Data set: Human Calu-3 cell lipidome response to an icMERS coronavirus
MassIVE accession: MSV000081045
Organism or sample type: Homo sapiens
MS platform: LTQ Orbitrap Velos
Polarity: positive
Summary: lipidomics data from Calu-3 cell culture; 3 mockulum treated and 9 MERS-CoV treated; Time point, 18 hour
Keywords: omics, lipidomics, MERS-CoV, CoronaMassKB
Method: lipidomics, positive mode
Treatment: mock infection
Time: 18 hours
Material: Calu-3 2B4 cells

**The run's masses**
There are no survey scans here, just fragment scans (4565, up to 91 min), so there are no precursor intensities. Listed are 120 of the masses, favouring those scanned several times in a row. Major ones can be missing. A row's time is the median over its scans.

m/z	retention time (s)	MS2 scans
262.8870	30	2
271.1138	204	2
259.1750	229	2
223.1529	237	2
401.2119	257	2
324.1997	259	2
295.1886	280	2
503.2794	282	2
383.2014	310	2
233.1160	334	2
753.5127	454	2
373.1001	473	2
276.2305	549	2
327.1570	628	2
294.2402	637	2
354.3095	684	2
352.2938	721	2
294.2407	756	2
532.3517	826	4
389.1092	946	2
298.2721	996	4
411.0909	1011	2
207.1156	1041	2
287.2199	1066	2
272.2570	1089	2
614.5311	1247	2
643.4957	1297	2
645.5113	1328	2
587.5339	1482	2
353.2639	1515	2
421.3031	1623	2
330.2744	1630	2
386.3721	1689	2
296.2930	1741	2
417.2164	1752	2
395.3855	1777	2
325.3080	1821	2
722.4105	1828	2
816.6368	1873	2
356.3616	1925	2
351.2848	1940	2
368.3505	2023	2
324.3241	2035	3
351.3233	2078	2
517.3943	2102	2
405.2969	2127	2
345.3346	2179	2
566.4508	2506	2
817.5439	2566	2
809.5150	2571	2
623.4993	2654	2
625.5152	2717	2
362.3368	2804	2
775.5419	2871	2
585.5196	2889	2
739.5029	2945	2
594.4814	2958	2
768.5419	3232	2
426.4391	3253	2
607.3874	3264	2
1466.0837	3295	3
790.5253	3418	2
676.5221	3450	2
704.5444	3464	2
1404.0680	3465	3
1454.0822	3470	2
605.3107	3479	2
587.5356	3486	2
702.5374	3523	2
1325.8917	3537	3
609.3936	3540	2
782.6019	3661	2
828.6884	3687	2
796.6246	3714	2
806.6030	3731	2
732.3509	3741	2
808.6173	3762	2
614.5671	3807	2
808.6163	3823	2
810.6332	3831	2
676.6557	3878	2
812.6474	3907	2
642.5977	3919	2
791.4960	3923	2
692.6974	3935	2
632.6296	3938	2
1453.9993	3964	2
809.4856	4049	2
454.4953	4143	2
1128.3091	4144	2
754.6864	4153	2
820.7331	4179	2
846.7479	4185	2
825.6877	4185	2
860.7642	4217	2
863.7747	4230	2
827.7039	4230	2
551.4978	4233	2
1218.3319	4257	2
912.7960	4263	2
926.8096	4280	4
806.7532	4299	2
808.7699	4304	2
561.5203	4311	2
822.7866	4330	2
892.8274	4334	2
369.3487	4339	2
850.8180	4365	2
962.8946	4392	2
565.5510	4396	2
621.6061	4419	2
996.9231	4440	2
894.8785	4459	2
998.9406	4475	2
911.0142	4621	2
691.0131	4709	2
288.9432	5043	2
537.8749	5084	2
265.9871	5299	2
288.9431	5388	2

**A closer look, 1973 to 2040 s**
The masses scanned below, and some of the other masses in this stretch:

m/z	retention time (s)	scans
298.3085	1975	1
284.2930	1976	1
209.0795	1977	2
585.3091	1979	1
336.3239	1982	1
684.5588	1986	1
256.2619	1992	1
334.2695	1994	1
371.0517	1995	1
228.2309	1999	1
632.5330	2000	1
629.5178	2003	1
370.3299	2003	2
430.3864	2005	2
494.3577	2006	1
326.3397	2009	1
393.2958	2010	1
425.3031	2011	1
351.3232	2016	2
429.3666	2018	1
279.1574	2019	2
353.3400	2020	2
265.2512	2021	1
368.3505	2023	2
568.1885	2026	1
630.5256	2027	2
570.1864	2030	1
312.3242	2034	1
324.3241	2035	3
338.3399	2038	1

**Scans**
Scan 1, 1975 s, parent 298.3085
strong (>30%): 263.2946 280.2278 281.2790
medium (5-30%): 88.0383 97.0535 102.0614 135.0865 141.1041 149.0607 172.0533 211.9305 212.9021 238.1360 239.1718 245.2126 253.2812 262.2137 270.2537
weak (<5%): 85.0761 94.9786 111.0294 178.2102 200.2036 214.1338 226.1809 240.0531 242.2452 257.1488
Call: Ion formula probably C19H40NO+.

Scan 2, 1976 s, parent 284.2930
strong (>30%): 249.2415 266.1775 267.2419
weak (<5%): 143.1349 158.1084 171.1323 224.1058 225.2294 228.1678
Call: Ion formula probably C18H38NO+. Some main peaks are unassigned, so the spectrum may be mixed.

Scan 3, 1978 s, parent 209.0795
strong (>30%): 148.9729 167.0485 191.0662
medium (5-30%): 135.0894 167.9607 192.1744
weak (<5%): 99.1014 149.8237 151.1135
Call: Likely formula C11H12O4 ([M+H]+, ion C11H13O4+). Some main peaks are unassigned, so the spectrum may be mixed.

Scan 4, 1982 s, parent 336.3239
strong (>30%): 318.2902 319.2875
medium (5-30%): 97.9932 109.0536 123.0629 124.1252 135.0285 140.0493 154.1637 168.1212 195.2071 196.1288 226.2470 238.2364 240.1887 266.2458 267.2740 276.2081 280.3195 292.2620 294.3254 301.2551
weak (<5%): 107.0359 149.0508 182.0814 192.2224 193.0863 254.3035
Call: Formula candidates: C22H42NO+, score 0.27.

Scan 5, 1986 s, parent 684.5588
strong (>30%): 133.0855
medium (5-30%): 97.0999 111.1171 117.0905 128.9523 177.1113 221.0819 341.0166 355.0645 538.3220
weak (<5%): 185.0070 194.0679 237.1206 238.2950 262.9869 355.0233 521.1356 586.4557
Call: Tentatively CCCCCCCCCCCCCCCCCCOCCOCCOCCOCCOCCOCCOCCOCCOCCO or a related isomer (C36H74O10, [M+NH4]+). Class: Organooxygen compounds.

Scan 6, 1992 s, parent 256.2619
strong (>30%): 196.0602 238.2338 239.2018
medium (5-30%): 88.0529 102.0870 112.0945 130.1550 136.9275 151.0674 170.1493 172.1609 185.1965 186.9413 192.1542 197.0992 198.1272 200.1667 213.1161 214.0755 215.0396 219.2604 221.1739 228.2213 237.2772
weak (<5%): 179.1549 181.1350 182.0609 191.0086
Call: Ion formula probably C16H34NO+. A better scan would help confirm this. Some main peaks are unassigned, so the spectrum may be mixed.

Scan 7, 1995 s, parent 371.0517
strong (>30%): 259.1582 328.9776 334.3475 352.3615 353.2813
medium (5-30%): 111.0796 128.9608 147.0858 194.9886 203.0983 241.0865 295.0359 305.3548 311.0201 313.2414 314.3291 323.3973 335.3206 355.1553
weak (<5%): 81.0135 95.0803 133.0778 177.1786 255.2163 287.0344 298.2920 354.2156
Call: Likely metal adduct ion. A better scan would help confirm this.

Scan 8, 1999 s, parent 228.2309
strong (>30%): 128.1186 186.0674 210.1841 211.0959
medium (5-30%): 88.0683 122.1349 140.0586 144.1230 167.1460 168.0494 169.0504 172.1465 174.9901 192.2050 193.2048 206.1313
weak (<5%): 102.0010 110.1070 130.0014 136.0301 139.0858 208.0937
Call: Ion formula probably C14H30NO+. Some main peaks are unassigned, so the spectrum may be mixed.

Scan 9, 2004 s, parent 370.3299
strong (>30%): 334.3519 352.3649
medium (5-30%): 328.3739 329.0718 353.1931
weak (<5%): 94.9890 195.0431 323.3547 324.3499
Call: Composition C22H44NO3+; not identified further. A better scan would help confirm this. Some main peaks are unassigned, so the spectrum may be mixed.

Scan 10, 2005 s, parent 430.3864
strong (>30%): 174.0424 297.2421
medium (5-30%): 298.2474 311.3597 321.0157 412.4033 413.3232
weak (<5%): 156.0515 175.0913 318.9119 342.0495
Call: Composition C25H52NO4+; not identified further. A better scan would help confirm this. Some main peaks are unassigned, so the spectrum may be mixed.

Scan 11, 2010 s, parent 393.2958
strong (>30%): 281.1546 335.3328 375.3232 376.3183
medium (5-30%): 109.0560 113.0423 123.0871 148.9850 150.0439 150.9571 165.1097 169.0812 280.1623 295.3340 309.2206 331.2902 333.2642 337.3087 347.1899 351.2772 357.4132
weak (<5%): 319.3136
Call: Composition C22H42NaO4+; not identified further. This ion alone may not settle the call.

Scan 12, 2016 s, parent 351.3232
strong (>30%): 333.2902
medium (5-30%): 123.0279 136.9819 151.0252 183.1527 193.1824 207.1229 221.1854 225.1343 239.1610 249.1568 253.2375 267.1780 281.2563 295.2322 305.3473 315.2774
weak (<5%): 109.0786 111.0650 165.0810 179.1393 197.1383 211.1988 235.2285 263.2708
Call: Composition C23H43O2+; not identified further. A better scan would help confirm this. Some main peaks are unassigned, so the spectrum may be mixed.

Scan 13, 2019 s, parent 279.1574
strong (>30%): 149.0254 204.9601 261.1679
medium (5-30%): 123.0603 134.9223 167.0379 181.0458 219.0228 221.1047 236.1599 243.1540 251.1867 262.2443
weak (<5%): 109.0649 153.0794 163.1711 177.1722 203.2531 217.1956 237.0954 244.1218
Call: Composition C16H23O4+; not identified further. A better scan would help confirm this. Some main peaks are unassigned, so the spectrum may be mixed.

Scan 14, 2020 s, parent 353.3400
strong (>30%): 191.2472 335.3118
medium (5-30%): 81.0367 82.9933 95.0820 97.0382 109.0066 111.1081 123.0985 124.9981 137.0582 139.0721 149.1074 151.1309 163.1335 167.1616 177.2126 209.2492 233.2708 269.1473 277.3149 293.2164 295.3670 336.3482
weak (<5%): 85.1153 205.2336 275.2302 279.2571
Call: Composition C23H45O2+; not identified further. A better scan would help confirm this. Some main peaks are unassigned, so the spectrum may be mixed.

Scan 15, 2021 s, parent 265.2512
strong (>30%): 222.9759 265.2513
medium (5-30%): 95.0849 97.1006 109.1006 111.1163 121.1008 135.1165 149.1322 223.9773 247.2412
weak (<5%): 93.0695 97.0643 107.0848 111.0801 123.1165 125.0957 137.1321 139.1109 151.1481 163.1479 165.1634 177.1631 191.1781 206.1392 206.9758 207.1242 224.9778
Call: Neutral losses: H2O to 247.2412. Composition C18H33O+; not identified further. Class: Fatty Acyls.

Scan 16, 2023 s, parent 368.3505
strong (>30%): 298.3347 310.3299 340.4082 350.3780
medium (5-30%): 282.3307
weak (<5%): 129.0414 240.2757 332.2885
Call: Composition C23H46NO2+; not identified further. A better scan would help confirm this. Some main peaks are unassigned, so the spectrum may be mixed.

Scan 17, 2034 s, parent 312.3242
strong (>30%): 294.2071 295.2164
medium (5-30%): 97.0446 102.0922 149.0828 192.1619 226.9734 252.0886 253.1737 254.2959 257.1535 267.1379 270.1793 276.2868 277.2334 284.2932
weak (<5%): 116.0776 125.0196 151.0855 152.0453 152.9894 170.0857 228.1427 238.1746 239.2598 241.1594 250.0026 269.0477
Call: Ion formula probably C20H42NO+. A better scan would help confirm this.

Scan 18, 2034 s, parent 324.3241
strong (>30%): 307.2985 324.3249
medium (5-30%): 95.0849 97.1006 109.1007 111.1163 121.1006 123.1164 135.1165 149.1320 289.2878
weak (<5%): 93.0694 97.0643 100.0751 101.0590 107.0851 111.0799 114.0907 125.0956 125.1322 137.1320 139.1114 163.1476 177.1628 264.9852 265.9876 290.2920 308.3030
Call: Neutral losses: NH3 to 307.2985, H2O + NH3 to 289.2878. Fragments: 307.2985 C21H39O+, 95.0849 C7H11+. Ion formula probably C21H42NO+.

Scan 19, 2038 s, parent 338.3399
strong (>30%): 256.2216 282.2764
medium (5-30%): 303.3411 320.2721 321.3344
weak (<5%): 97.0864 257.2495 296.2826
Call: Composition C22H44NO+; not identified further. A better scan would help confirm this.

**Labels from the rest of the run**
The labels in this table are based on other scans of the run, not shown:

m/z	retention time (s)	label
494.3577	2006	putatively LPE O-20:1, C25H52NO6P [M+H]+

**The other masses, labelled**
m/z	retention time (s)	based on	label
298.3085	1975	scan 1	tentatively C19H40NO+
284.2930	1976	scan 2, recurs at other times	tentatively C18H38NO+ (the spectrum may be mixed) (perhaps background, or a peak's tail)
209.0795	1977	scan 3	probably C11H12O4 [M+H]+ (the spectrum may be mixed)
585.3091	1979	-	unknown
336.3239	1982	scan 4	unknown
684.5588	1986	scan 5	tentatively CCCCCCCCCCCCCCCCCCOCCOCCOCCOCCOCCOCCOCCOCCOCCO or an isomer, C36H74O10 [M+NH4]+, usually a lab contaminant
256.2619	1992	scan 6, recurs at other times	tentatively C16H34NO+ (the spectrum may be mixed) (perhaps background, or a peak's tail)
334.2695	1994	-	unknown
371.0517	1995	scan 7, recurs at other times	probably a metal adduct ion (perhaps background, or a peak's tail)
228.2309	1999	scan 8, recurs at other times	tentatively C14H30NO+ (the spectrum may be mixed) (perhaps background, or a peak's tail)
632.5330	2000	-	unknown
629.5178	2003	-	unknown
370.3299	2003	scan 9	probably C22H44NO3+ (the spectrum may be mixed)
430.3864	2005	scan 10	probably C25H52NO4+ (the spectrum may be mixed)
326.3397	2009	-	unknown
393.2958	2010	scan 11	probably C22H42NaO4+
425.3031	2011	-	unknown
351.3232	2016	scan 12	probably C23H43O2+ (the spectrum may be mixed)
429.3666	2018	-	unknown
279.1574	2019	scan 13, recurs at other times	probably C16H23O4+ (the spectrum may be mixed) (perhaps background, or a peak's tail)
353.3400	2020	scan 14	probably C23H45O2+ (the spectrum may be mixed)
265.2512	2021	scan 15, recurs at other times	C18H33O+ (perhaps background, or a peak's tail)
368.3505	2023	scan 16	probably C23H46NO2+ (the spectrum may be mixed)
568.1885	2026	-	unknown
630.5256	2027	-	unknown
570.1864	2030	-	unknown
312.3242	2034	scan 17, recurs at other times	tentatively C20H42NO+ (perhaps background, or a peak's tail)
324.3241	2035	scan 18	tentatively C21H42NO+
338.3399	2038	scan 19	probably C22H44NO+